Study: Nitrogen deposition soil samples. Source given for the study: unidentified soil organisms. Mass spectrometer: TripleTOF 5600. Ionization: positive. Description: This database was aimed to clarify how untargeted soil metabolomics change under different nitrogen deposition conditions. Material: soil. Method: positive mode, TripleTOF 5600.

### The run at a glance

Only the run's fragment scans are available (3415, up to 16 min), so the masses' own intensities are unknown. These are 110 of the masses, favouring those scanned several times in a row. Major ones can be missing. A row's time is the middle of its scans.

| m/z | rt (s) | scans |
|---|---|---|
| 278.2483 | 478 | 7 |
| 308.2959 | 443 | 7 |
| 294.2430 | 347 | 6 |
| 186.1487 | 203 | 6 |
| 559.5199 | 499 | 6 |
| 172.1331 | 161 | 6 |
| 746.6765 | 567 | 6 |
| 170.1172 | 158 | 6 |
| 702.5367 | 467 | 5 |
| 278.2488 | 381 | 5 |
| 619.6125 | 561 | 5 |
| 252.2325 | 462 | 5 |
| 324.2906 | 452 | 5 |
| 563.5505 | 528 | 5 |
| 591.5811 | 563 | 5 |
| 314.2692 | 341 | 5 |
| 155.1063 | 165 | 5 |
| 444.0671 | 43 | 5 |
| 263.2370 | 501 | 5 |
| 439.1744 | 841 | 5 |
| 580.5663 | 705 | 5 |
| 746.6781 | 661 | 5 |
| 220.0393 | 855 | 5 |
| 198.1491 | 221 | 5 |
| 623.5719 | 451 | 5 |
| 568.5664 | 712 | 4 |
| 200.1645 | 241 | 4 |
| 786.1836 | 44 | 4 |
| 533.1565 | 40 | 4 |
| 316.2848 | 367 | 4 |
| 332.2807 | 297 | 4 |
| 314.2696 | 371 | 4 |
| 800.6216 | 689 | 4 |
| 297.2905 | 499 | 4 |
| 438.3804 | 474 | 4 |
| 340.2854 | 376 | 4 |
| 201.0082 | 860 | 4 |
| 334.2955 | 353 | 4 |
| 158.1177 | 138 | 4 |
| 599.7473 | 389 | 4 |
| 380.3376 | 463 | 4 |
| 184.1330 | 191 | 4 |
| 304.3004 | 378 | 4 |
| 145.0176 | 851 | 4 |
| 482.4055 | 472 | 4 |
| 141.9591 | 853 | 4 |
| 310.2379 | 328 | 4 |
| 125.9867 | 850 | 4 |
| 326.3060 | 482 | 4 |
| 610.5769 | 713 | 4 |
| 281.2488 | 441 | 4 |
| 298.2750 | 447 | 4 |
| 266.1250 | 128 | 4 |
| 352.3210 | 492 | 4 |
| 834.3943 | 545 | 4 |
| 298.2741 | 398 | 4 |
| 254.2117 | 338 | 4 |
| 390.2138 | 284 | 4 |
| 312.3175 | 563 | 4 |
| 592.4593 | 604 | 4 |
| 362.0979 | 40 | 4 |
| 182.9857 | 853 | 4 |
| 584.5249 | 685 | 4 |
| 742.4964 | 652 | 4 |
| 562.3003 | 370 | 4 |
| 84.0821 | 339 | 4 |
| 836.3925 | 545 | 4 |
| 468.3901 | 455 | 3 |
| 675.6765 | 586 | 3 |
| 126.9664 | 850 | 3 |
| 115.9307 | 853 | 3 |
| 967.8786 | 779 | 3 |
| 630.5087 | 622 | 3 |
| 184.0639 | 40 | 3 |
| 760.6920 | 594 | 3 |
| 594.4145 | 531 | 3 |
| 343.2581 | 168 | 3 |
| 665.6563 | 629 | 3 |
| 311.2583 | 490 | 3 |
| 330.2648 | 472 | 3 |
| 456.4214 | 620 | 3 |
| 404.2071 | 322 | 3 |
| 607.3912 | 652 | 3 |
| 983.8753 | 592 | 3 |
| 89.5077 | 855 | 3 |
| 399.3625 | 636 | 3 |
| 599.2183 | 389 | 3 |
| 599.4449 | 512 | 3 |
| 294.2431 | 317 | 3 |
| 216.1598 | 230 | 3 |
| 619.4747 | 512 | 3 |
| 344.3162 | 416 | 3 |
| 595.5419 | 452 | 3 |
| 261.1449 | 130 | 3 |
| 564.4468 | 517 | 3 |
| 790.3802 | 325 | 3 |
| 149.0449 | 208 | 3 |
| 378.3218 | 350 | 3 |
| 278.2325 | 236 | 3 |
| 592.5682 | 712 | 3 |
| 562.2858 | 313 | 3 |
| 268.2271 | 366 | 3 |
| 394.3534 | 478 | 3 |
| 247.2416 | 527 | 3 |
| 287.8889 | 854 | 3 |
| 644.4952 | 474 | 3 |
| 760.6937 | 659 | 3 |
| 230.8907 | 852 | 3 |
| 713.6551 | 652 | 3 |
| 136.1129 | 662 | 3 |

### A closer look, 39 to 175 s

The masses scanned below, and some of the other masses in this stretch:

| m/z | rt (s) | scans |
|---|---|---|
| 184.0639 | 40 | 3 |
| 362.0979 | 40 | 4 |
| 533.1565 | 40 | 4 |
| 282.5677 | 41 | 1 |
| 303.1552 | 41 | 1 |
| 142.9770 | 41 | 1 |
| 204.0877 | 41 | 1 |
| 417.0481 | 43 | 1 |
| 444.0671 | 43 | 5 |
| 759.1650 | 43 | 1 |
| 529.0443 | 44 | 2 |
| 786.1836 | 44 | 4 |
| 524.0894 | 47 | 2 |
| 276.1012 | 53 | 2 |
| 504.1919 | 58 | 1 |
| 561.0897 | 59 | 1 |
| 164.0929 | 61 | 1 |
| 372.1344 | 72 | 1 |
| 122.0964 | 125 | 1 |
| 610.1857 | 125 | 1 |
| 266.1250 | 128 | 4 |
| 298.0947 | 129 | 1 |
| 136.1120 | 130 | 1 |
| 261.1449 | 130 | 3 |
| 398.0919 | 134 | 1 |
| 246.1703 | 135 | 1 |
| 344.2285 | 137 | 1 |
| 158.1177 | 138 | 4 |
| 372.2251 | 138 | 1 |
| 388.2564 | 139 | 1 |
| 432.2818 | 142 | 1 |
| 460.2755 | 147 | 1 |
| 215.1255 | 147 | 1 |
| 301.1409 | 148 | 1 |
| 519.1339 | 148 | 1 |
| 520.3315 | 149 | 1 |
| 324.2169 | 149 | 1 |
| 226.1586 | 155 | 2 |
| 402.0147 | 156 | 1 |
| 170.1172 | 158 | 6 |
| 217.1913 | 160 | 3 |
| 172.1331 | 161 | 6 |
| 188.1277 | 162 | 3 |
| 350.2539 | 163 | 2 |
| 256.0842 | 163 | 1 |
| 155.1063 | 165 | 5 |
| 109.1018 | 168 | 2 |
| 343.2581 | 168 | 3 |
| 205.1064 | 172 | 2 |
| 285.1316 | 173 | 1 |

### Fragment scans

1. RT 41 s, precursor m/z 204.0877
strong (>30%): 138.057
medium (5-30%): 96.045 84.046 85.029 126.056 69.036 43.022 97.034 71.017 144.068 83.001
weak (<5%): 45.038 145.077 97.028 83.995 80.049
The ion is C8H14NO5+. Likely class: Organooxygen compounds.
Annotated peaks:
138.057 C7H8NO2+
126.056 C6H8NO2+ (loss of C2H6O3)
96.045 C5H6NO+
85.029 C4H5O2+
84.046 C4H6NO+

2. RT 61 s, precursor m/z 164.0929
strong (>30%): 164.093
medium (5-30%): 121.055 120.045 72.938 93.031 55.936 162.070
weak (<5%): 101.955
Ion formula probably C7H10N5+.

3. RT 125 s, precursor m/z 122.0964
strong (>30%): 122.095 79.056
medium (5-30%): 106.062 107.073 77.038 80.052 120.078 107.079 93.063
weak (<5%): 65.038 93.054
Precursor loses C2H7N to 77.038. Fragments with one fitting formula: 79.056 C6H7+.

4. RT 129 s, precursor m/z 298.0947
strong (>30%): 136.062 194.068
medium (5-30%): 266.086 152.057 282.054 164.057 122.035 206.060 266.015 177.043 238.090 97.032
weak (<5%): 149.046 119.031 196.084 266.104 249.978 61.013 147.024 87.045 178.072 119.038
Ion formula probably C11H16N5O3S+. A better scan would help confirm this.
Structure candidates for C11H15N5O3S [M+H]+, most likely first:
5'-methylthioadenosine, CSCC1OC(n2cnc3c(N)ncnc32)C(O)C1O: 18%
CSC1C(O)C(CO)OC1n1cnc2c(N)ncnc21: 4%
other: 78%
Annotated peaks:
206.060 C6H12N3O3S+ (loss of C5H4N2)
196.084 C7H10N5O2+
194.068 C7H8N5O2+
177.043 C4H9N4O2S+
164.057 C6H6N5O+
152.057 C5H6N5O+
149.046 C6H5N4O+
136.062 C5H6N5+
122.035 C5H4N3O+

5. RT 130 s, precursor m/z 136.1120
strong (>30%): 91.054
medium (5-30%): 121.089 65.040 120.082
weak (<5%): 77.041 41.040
The ion is C9H14N+.
Annotated peaks:
120.082 C8H10N+ (loss of CH4)
91.054 C7H7+ (loss of C2H7N)
65.040 C5H5+ (loss of C4H9N)

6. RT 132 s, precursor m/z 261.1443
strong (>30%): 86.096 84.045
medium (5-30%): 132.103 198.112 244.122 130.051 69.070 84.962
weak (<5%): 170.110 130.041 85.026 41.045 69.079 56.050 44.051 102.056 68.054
C11H20N2O5, seen as [M+H]+. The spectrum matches gamma-Glutamylleucine, CC(C)CC(NC(=O)CCC(N)C(=O)O)C(=O)O (MSI level 2). No standard was run, so an isomer is possible.
Annotated peaks:
198.112 C10H16NO3+ (loss of CH5NO2)
132.103 C6H14NO2+
130.051 C5H8NO3+
102.056 C4H8NO2+
86.096 C5H12N+
84.045 C4H6NO+
56.050 C3H6N+

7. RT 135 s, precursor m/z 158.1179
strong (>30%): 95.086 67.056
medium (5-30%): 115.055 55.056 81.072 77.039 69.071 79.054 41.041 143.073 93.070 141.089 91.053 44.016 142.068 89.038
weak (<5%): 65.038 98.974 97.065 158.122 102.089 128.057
The ion is C8H16NO2+.
Annotated peaks:
97.065 C6H9O+ (loss of C2H7NO)
95.086 C7H11+ (loss of CH5NO2)
93.070 C7H9+
91.053 C7H7+
79.054 C6H7+
77.039 C6H5+
69.071 C5H9+ (loss of C3H7NO2)
67.056 C5H7+ (loss of C3H9NO2)
65.038 C5H5+

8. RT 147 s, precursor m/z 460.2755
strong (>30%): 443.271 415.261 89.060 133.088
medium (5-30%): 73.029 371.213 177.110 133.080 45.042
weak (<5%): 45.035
The ion is C19H42NO11+. A better scan would help confirm this.
Annotated peaks:
89.060 C4H9O2+
73.029 C3H5O2+

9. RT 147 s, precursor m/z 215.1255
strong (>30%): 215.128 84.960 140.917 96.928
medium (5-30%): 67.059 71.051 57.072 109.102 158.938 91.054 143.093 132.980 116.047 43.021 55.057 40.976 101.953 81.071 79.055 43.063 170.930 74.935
No confident match or formula.

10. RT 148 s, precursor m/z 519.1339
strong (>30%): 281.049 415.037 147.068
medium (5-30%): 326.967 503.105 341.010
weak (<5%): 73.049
Likely siloxane background ion.

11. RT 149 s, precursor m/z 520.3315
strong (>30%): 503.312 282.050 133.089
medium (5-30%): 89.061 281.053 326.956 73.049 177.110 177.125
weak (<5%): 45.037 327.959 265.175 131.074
The ion is C22H50NO12+. Likely class: Organooxygen compounds.
Annotated peaks:
503.312 C22H47O12+ (loss of NH3)
89.061 C4H9O2+

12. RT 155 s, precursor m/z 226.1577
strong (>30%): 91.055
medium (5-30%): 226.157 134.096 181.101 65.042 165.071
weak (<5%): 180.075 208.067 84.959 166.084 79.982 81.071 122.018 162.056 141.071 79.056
The ion is C16H20N+.
Annotated peaks:
181.101 C14H13+ (loss of C2H7N)
134.096 C9H12N+ (loss of C7H8)
91.055 C7H7+

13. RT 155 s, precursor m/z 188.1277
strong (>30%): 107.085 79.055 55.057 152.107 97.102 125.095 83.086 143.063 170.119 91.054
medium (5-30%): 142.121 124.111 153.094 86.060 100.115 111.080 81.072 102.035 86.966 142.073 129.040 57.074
Ion C9H18NO3+, likely [M+H]+ of C9H17NO3; structure open.
Structure candidates for C9H17NO3 [M+H]+, most likely first:
9-amino-9-oxononanoic acid, NC(=O)CCCCCCCC(=O)O: 44%
other: 56%
Annotated peaks:
170.119 C9H16NO2+ (loss of H2O)
152.107 C9H14NO+ (loss of 2 H2O)
124.111 C8H14N+ (loss of CH2O2 + H2O)
111.080 C7H11O+ (loss of C2H7NO2)
107.085 C8H11+
97.102 C7H13+ (loss of C2H5NO3)
91.054 C7H7+
86.060 C4H8NO+
83.086 C6H11+
79.055 C6H7+

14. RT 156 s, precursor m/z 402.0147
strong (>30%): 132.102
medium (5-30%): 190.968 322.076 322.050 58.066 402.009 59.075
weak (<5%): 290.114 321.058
Fragments with one fitting formula: 58.066 C3H8N+. Formula candidates: C9H17NNaO11S2+ 0.45.

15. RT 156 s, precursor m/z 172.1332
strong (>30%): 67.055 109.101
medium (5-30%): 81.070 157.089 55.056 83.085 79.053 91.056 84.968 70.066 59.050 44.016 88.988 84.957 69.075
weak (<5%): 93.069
The ion is C9H18NO2+.
Annotated peaks:
109.101 C8H13+ (loss of CH5NO2)
91.056 C7H7+
83.085 C6H11+ (loss of C3H7NO2)
81.070 C6H9+ (loss of C3H9NO2)
79.053 C6H7+
70.066 C4H8N+
67.055 C5H7+
59.050 C3H7O+
55.056 C4H7+

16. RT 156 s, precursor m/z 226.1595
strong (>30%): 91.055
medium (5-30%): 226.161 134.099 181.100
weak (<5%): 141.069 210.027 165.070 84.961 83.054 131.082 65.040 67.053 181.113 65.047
The ion is C16H20N+.
Annotated peaks:
226.161 C16H20N+ (precursor)
181.100 C14H13+ (loss of C2H7N)
141.069 C11H9+ (loss of C5H11N)
91.055 C7H7+

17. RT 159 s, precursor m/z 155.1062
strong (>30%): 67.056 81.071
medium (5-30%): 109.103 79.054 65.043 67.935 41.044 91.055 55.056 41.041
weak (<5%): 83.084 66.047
Ion C9H15O2+, likely [M+H]+ of C9H14O2; structure open.
Annotated peaks:
109.103 C8H13+ (loss of CH2O2)
91.055 C7H7+
81.071 C6H9+ (loss of C3H6O2)
79.054 C6H7+ (loss of C3H8O2)
67.056 C5H7+ (loss of C4H8O2)
55.056 C4H7+

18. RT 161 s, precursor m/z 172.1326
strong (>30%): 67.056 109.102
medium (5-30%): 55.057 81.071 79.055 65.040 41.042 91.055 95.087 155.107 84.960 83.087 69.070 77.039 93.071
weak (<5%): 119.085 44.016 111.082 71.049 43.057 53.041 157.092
Appears at about the same time as scan 17, and the two masses fit one molecule, C9H14O2, as [M+H]+ there and [M+NH4]+ here. So this ion is probably C9H18NO2+.
Annotated peaks:
155.107 C9H15O2+ (loss of NH3)
119.085 C9H11+ (loss of 2 H2O + NH3)
109.102 C8H13+ (loss of CH5NO2)
95.087 C7H11+ (loss of C2H7NO2)
93.071 C7H9+
91.055 C7H7+
83.087 C6H11+ (loss of C3H7NO2)
81.071 C6H9+ (loss of C3H9NO2)
79.055 C6H7+
77.039 C6H5+
69.070 C5H9+
67.056 C5H7+
65.040 C5H5+

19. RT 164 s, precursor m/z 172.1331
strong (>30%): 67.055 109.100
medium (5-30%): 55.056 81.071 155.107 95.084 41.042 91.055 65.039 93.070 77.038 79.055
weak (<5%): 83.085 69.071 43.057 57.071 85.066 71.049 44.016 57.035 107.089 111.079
Appears at about the same time as scan 17, and together they fit one molecule, C9H14O2, as [M+H]+ there and [M+NH4]+ here. So this ion is probably C9H18NO2+.
Annotated peaks:
155.107 C9H15O2+ (loss of NH3)
109.100 C8H13+ (loss of CH5NO2)
93.070 C7H9+
91.055 C7H7+
83.085 C6H11+ (loss of C3H7NO2)
81.071 C6H9+ (loss of C3H9NO2)
79.055 C6H7+
77.038 C6H5+
69.071 C5H9+
67.055 C5H7+
65.039 C5H5+
55.056 C4H7+

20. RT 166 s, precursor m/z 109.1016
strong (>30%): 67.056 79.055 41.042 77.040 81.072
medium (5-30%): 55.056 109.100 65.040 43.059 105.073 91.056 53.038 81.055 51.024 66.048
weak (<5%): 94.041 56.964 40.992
The ion is C8H13+.
Annotated peaks:
109.100 C8H13+ (precursor)
81.072 C6H9+ (loss of C2H4)
79.055 C6H7+ (loss of C2H6)
67.056 C5H7+ (loss of C3H6)
65.040 C5H5+ (loss of C3H8)
53.038 C4H5+ (loss of C4H8)
51.024 C4H3+ (loss of C4H10)

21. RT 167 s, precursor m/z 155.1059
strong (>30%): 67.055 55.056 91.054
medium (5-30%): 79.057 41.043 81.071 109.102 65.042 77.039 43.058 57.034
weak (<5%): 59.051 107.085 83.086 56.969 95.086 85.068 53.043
Ion C9H15O2+, likely [M+H]+ of C9H14O2; structure open.
Annotated peaks:
109.102 C8H13+ (loss of CH2O2)
91.054 C7H7+
81.071 C6H9+ (loss of C3H6O2)
77.039 C6H5+
67.055 C5H7+ (loss of C4H8O2)
59.051 C3H7O+ (loss of C6H8O)
57.034 C3H5O+ (loss of C6H10O)

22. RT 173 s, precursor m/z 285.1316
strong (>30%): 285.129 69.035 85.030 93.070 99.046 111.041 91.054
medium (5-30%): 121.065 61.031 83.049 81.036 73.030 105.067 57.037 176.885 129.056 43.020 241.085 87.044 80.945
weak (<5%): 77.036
Precursor loses C6H12O6 to 105.067. Fragments with one fitting formula: 87.044 C4H7O2+, 85.030 C4H5O2+, 73.030 C3H5O2+.

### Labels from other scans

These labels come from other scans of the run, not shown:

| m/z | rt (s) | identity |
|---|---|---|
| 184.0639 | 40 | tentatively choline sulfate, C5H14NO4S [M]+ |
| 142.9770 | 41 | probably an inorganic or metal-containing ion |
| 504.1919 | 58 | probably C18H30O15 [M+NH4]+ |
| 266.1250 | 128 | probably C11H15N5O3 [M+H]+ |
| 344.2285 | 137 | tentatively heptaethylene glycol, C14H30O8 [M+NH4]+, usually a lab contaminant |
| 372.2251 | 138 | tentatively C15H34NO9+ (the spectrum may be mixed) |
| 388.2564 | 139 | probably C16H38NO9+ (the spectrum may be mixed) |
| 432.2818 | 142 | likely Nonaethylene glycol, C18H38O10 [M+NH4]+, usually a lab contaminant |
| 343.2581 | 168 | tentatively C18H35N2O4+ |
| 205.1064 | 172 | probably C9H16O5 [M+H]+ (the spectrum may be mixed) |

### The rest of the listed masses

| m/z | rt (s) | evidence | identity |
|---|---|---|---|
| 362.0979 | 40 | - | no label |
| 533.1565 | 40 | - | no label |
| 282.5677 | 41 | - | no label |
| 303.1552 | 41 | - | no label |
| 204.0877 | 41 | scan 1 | C8H14NO5+ |
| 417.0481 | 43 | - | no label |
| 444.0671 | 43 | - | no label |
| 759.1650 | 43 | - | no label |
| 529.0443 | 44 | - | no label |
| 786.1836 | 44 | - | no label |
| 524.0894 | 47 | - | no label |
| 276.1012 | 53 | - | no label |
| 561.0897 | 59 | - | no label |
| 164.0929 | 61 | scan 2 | tentatively C7H10N5+ |
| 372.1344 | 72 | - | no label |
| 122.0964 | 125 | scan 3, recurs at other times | no label (perhaps background, or a peak's tail) |
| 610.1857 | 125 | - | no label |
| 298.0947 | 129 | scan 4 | tentatively C11H16N5O3S+ |
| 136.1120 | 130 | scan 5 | C9H14N+ |
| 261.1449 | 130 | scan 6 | putatively gamma-Glutamylleucine or an isomer, C11H20N2O5 [M+H]+ |
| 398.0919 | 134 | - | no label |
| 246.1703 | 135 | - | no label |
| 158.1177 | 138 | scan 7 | C8H16NO2+ |
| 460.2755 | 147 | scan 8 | probably C19H42NO11+ |
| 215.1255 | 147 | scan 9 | no label |
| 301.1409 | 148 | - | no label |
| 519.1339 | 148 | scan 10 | probably a siloxane background ion |
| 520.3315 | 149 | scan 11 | C22H50NO12+ |
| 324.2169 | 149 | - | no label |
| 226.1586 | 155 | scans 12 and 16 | C16H20N+ |
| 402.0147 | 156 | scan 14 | no label |
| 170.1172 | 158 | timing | probably [M+H-H2O]+ of the molecule that gives 188.1277 (C9H17NO3) |
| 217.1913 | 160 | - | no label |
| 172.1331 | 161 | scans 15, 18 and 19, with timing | probably [M+NH4]+ of the molecule that gives 155.1063 (C9H14O2) |
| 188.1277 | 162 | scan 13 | probably C9H17NO3 [M+H]+ |
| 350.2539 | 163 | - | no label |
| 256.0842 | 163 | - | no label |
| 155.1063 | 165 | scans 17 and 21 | probably C9H14O2 [M+H]+ |
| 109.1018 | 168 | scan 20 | C8H13+ |
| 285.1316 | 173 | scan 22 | no label |

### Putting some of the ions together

- At 162 s, 2 masses probably come from one molecule, C9H17NO3: 188.1277 [M+H]+ and 170.1172 [M+H-H2O]+.
- At 165 s, 2 masses probably come from one molecule, C9H14O2: 155.1063 [M+H]+ and 172.1331 [M+NH4]+.